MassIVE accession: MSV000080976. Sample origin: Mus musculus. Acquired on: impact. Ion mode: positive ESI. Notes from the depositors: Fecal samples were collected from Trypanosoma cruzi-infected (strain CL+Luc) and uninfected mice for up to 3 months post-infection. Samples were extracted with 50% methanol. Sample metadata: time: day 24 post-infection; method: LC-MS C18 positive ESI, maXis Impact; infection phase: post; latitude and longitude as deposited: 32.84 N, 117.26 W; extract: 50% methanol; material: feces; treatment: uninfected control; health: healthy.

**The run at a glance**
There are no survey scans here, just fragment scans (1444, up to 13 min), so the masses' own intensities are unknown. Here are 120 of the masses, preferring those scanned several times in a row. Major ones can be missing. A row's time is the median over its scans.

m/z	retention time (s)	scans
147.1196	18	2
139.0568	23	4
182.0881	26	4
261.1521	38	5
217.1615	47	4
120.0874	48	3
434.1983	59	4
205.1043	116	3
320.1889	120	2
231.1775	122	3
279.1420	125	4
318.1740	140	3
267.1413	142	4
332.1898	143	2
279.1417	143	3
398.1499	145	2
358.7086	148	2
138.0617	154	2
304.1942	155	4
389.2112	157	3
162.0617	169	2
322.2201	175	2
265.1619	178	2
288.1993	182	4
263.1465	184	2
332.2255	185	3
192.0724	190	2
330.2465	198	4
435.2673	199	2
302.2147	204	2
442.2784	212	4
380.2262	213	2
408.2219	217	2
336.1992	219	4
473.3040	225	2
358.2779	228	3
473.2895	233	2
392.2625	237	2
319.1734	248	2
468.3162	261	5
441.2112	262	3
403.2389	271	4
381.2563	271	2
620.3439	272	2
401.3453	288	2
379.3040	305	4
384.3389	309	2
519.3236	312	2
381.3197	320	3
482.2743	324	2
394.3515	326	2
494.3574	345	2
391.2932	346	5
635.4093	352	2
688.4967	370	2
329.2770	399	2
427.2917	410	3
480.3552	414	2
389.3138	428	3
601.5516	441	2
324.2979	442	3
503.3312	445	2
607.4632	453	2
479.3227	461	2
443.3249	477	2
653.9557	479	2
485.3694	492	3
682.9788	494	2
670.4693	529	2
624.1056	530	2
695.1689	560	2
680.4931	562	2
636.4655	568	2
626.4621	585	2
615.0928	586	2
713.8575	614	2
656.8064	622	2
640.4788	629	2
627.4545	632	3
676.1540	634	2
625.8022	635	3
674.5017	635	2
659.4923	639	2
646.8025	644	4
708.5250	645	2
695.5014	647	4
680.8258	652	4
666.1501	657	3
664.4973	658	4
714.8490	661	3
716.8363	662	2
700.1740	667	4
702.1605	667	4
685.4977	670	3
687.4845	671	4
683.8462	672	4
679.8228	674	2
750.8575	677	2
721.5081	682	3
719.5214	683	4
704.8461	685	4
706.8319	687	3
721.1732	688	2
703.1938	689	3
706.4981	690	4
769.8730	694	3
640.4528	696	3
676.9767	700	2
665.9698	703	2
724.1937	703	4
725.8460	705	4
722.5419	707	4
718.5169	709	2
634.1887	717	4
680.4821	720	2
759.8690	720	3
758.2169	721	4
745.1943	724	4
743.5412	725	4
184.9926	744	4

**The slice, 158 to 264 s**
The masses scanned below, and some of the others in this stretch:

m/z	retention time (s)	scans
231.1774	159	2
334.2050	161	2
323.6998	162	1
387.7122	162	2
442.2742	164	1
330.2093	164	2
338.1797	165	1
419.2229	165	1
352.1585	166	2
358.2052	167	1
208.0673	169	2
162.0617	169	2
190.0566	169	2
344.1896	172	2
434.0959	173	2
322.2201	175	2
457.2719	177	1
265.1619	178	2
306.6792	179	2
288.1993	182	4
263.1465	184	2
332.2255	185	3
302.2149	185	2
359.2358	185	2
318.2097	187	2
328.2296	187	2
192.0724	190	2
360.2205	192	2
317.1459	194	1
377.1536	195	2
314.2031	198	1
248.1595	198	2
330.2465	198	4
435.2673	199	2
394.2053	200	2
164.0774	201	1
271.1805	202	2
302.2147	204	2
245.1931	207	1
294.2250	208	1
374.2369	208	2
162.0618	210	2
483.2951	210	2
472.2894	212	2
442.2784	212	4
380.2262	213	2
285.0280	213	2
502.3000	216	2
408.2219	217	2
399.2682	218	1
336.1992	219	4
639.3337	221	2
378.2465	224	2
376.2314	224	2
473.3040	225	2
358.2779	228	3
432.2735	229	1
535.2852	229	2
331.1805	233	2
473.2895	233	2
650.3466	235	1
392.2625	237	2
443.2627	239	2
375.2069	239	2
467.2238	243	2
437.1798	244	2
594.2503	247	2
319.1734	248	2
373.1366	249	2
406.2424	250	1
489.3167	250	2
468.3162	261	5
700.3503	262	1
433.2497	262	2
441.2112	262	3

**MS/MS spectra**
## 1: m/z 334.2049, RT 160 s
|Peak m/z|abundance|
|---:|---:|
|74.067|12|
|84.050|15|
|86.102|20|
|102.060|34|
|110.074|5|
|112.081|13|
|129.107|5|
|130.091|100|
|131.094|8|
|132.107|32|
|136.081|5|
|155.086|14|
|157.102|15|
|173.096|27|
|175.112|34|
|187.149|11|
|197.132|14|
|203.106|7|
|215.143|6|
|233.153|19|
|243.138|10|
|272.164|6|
Tentative composition C16H32NO4S+. The call may need more than this one scan. Some main peaks are unassigned, so the spectrum may be mixed.

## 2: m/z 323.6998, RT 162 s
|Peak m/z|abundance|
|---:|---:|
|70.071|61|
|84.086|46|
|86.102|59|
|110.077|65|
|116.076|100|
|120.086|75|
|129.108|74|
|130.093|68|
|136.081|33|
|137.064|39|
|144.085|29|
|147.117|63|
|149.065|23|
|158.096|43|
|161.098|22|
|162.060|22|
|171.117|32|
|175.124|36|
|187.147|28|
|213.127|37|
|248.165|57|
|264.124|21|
No formula scored well. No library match.

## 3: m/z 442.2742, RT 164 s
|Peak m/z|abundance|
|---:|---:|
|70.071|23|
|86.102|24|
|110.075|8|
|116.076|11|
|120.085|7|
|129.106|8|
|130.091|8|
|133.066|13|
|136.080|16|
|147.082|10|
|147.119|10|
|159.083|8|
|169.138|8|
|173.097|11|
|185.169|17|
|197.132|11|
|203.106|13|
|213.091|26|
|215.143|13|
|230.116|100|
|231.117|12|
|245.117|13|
Formula candidates: C23H41NO5P+ 0.23. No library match.

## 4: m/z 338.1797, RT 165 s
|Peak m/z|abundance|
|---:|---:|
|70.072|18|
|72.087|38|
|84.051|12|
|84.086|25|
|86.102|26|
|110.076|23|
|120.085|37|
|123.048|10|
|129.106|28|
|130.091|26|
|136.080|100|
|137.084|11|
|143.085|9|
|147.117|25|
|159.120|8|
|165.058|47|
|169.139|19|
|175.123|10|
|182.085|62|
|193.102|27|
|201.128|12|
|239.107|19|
Formula candidates: C18H28NO3S+ 0.20. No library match.

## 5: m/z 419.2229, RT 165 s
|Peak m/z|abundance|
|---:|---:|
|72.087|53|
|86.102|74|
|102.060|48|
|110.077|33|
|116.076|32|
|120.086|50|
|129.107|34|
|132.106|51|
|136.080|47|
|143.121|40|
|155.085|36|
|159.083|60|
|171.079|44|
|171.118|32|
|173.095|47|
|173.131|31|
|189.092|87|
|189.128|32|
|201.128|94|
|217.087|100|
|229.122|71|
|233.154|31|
No formula scored well. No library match.

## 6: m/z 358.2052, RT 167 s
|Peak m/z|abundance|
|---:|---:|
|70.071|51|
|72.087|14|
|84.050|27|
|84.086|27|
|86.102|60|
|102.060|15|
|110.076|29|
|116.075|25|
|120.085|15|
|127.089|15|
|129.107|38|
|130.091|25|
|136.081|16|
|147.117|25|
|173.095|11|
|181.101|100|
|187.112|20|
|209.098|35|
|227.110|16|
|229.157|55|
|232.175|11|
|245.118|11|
Tentative composition C21H28NO4+. This scan alone may not settle the call. Some main peaks are unassigned, so the spectrum may be mixed.

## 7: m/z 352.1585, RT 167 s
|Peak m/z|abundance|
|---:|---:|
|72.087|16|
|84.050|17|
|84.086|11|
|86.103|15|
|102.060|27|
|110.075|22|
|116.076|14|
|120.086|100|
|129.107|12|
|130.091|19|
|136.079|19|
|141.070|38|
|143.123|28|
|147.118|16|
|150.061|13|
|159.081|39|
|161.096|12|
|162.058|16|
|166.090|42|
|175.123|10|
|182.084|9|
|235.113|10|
No formula scored well. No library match.

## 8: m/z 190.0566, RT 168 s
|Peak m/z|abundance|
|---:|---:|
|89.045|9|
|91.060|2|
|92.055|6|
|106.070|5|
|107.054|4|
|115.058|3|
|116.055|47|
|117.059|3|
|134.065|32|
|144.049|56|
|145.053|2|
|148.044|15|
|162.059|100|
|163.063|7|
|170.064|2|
C7H12NO3S+; most likely C7H11NO3S as [M+H]+. No structure assigned. Confidence 0.91. Likely class: Carboxylic acids and derivatives.
Assigned peaks: 106.070 = C4H12NS+ (C3O3 lost); 116.055 = C5H10NS+ (C2H2O3 lost); 134.065 = C5H12NOS+ (C2O2 lost); 144.049 = C6H10NOS+ (CH2O2 lost); 148.044 = C5H10NO2S+ (C2H2O lost); 162.059 = C6H12NO2S+ (CO lost)
Candidates for C7H11NO3S [M+H]+, with the chance of each: CC(NC1CCSC1=O)C(=O)O: 13%; other: 87%

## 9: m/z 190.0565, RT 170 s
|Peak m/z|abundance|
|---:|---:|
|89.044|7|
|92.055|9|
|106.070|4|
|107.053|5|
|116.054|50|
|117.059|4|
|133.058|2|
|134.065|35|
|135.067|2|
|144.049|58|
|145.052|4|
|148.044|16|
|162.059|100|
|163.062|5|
C7H12NO3S+; most likely C7H11NO3S as [M+H]+. No structure assigned. Confidence 0.91. Likely class: Carboxylic acids and derivatives.
Assigned peaks: 89.044 = C4H9S+; 106.070 = C4H12NS+ (C3O3 lost); 107.053 = C4H11OS+ (C3HNO2 lost); 116.054 = C5H10NS+ (C2H2O3 lost); 134.065 = C5H12NOS+ (C2O2 lost); 144.049 = C6H10NOS+ (CH2O2 lost); 148.044 = C5H10NO2S+ (C2H2O lost); 162.059 = C6H12NO2S+ (CO lost)
Candidates for C7H11NO3S [M+H]+, with the chance of each: CC(NC1CCSC1=O)C(=O)O: 13%; other: 87%

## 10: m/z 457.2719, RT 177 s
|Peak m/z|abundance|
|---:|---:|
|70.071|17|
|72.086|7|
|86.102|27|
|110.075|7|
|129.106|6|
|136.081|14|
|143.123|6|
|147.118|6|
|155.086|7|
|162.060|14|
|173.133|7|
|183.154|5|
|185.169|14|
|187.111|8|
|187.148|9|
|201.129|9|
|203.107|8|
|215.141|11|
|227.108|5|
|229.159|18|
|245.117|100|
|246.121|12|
No formula scored well. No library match.

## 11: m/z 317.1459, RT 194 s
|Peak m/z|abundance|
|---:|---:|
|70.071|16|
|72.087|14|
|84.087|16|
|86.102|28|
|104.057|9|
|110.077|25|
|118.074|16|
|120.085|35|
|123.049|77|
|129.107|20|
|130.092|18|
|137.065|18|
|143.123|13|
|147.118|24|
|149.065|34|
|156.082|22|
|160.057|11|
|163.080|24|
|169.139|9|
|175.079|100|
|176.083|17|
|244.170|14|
Tentative composition C15H22N2NaO4+. Another ion of the same compound would help confirm this. Some main peaks are unassigned, so the spectrum may be mixed.

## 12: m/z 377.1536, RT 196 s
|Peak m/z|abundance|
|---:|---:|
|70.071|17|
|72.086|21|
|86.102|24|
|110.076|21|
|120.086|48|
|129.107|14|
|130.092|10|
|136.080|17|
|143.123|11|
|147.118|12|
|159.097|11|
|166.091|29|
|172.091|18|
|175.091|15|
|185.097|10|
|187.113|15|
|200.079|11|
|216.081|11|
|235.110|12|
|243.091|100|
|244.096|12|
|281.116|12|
No formula scored well. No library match.

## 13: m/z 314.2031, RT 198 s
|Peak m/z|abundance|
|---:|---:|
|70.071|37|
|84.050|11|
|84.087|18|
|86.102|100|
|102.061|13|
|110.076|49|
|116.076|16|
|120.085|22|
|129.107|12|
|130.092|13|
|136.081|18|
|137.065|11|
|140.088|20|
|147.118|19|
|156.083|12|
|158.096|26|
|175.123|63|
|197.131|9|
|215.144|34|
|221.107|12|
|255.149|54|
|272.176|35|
No formula scored well. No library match.

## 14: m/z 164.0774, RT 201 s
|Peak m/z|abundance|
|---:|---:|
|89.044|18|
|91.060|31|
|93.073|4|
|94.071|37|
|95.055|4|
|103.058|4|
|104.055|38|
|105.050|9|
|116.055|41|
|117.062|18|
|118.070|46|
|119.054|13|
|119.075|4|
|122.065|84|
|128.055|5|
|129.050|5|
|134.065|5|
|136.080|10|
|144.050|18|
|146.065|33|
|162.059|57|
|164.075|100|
Ion formula C6H14NO2S+; adduct and structure open. Confidence 0.90.
Assigned peaks: 89.044 = C4H9S+ (C2H5NO2 lost); 103.058 = C5H11S+ (CH3NO2 lost); 116.055 = C5H10NS+ (CH4O2 lost); 118.070 = C5H12NS+ (CH2O2 lost); 119.054 = C5H11OS+ (CH3NO lost); 122.065 = C4H12NOS+ (C2H2O lost); 128.055 = C6H10NS+ (2 H2O lost); 134.065 = C5H12NOS+ (CH2O lost); 136.080 = C5H14NOS+ (CO lost); 146.065 = C6H12NOS+ (H2O lost); 164.075 = precursor

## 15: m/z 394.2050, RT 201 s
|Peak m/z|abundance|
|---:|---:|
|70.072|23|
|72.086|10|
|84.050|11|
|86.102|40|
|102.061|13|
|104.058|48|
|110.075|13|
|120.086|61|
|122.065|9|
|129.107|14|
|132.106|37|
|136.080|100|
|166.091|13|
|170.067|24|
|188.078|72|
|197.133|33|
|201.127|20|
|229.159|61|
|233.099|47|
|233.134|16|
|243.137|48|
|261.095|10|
No formula scored well. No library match.

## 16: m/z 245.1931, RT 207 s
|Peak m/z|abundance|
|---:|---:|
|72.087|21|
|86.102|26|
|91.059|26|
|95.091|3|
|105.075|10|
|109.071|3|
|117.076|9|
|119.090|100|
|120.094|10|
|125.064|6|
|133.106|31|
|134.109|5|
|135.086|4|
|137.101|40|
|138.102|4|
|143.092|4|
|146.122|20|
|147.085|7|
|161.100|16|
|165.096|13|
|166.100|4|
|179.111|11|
Tentative composition C17H25O+. Possibly formed in the source. Some main peaks are unassigned, so the spectrum may be mixed.

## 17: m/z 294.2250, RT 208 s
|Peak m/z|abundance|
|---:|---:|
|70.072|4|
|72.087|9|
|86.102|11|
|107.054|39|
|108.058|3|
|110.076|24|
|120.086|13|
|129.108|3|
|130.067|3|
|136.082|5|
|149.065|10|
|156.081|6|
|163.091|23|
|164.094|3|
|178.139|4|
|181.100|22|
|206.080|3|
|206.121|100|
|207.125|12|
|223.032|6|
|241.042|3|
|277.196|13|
Formula candidates: C13H32N3O2S+ 0.25. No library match.

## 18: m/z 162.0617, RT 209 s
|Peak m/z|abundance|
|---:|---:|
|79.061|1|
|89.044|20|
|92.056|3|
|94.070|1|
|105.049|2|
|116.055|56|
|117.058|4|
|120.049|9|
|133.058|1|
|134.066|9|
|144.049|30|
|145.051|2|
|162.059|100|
C6H12NO2S+; most likely C6H11NO2S as [M+H]+. No structure assigned. Confidence 0.85.
Assigned peaks: 89.044 = C4H9S+ (C2H3NO2 lost); 116.055 = C5H10NS+ (CH2O2 lost); 120.049 = C4H10NOS+ (C2H2O lost); 144.049 = C6H10NOS+ (H2O lost); 162.059 = precursor

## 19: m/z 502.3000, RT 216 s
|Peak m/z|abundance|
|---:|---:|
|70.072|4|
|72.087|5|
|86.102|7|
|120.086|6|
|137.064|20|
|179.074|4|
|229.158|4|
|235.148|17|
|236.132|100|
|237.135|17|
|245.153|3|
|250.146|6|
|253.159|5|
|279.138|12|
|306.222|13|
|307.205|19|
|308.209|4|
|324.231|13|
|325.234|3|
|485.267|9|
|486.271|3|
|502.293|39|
Formula candidates: C29H44NO4S+ 0.31. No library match.

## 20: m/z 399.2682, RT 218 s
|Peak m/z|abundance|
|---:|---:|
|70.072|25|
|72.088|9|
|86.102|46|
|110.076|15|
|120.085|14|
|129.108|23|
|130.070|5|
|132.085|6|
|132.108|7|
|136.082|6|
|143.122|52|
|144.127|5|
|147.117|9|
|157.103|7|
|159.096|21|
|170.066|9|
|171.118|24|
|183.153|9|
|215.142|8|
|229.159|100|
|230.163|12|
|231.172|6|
No formula scored well. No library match.

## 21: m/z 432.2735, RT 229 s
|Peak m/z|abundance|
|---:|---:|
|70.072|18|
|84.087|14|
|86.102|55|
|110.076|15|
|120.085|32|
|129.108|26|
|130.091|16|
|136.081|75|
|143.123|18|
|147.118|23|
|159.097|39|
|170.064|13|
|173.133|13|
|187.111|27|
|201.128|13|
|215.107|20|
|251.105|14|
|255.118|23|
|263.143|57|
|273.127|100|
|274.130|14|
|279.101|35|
No formula scored well. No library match.

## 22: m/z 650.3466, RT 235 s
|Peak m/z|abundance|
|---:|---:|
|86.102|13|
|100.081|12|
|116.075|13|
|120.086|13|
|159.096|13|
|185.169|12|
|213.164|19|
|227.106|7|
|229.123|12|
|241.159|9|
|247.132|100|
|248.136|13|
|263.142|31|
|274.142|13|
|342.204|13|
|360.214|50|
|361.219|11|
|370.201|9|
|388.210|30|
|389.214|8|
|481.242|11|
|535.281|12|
C31H48N5O10+; most likely C31H47N5O10 as [M+H]+. No structure assigned. Confidence 0.78. Likely class: Carboxylic acids and derivatives.
Assigned peaks: 213.164 = C16H21+; 229.123 = C15H17O2+; 247.132 = C10H19N2O5+; 274.142 = C11H20N3O5+; 342.204 = C16H28N3O5+; 388.210 = C17H30N3O7+; 535.281 = C26H39N4O8+

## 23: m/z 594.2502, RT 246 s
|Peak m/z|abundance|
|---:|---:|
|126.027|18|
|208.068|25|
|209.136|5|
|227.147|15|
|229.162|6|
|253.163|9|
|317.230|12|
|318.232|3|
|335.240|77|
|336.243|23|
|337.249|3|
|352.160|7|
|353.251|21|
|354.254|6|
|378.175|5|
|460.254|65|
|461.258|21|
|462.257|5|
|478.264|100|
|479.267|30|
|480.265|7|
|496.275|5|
C26H44NO10S2+; most likely C26H43NO10S2 as [M+H]+. No structure assigned. Confidence 0.84. Likely class: Steroids and steroid derivatives.
Assigned peaks: 209.136 = C13H21S+; 227.147 = C13H23OS+; 229.162 = C13H25OS+; 253.163 = C15H25OS+; 496.275 = C26H42NO6S+ (H2O4S lost)

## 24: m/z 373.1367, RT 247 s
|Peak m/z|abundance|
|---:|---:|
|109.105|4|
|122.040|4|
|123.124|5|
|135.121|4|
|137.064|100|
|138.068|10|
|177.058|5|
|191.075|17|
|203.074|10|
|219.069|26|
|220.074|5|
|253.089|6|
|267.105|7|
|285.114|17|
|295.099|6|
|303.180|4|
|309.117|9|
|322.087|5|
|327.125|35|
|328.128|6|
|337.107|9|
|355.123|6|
Level 4: C16H15F2N8O+.
Assigned peaks: 122.040 = C7H5FN+; 355.123 = C16H13F2N8+ (H2O lost)

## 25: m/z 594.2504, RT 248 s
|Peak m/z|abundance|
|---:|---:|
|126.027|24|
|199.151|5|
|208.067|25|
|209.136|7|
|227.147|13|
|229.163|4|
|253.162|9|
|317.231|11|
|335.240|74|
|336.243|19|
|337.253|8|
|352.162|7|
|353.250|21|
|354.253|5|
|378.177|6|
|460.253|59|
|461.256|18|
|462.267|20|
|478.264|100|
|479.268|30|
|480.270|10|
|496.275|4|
Ion formula C26H44NO10S2+; adduct and structure open. Confidence 1.00. Likely class: Steroids and steroid derivatives.
Assigned peaks: 209.136 = C13H21S+; 227.147 = C13H23OS+; 229.163 = C13H25OS+; 337.253 = C24H33O+; 496.275 = C26H42NO6S+ (H2O4S lost)

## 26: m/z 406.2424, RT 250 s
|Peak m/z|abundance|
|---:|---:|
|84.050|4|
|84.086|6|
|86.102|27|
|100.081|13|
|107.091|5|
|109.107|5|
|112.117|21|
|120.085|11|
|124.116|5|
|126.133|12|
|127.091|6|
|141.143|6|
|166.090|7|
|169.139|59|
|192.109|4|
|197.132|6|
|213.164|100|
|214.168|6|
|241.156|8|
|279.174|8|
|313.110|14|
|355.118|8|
Tentative composition C17H37NNaO8+. Another ion of the same compound would help confirm this. Some main peaks are unassigned, so the spectrum may be mixed.

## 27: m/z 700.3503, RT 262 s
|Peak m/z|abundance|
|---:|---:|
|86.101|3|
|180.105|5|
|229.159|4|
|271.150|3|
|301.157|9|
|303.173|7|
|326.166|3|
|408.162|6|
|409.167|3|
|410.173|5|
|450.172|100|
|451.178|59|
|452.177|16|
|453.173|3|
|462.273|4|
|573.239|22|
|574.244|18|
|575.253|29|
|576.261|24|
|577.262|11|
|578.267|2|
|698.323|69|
No formula scored well. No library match.

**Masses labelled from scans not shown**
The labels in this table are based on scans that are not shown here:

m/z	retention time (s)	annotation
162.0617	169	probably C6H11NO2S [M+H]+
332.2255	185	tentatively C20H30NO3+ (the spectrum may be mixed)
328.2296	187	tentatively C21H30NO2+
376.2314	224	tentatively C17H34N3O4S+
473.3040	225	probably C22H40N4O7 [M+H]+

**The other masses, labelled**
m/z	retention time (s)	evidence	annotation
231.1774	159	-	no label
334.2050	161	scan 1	tentatively C16H32NO4S+ (the spectrum may be mixed)
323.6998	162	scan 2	no label
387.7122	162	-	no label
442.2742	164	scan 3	no label
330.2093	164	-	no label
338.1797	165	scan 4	no label
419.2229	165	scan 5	no label
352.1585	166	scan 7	no label
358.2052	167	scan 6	tentatively C21H28NO4+ (the spectrum may be mixed)
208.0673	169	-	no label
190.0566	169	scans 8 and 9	probably C7H11NO3S [M+H]+
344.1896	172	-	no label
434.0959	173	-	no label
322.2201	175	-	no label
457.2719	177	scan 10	no label
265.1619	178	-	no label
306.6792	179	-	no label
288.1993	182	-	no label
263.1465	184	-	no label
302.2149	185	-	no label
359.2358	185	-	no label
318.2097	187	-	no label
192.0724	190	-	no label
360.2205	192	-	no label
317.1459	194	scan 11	tentatively C15H22N2NaO4+ (the spectrum may be mixed)
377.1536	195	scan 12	no label
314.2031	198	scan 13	no label
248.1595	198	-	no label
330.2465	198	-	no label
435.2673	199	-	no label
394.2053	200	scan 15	no label
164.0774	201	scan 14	C6H14NO2S+
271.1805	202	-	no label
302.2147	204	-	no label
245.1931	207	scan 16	tentatively C17H25O+ (the spectrum may be mixed)
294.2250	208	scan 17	no label
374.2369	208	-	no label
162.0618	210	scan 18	probably C6H11NO2S [M+H]+
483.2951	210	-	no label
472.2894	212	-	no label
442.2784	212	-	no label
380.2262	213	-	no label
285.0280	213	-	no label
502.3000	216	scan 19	no label
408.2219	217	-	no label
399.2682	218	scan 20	no label
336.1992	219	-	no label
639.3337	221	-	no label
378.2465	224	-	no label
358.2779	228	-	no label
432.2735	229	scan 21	no label
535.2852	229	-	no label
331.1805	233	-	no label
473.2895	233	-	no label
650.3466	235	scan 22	probably C31H47N5O10 [M+H]+
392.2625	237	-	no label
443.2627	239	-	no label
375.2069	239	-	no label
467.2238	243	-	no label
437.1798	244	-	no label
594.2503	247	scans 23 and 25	probably C26H43NO10S2 [M+H]+
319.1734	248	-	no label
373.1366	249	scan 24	C16H15F2N8O+
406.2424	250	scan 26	tentatively C17H37NNaO8+ (the spectrum may be mixed)
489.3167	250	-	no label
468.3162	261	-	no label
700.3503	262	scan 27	no label
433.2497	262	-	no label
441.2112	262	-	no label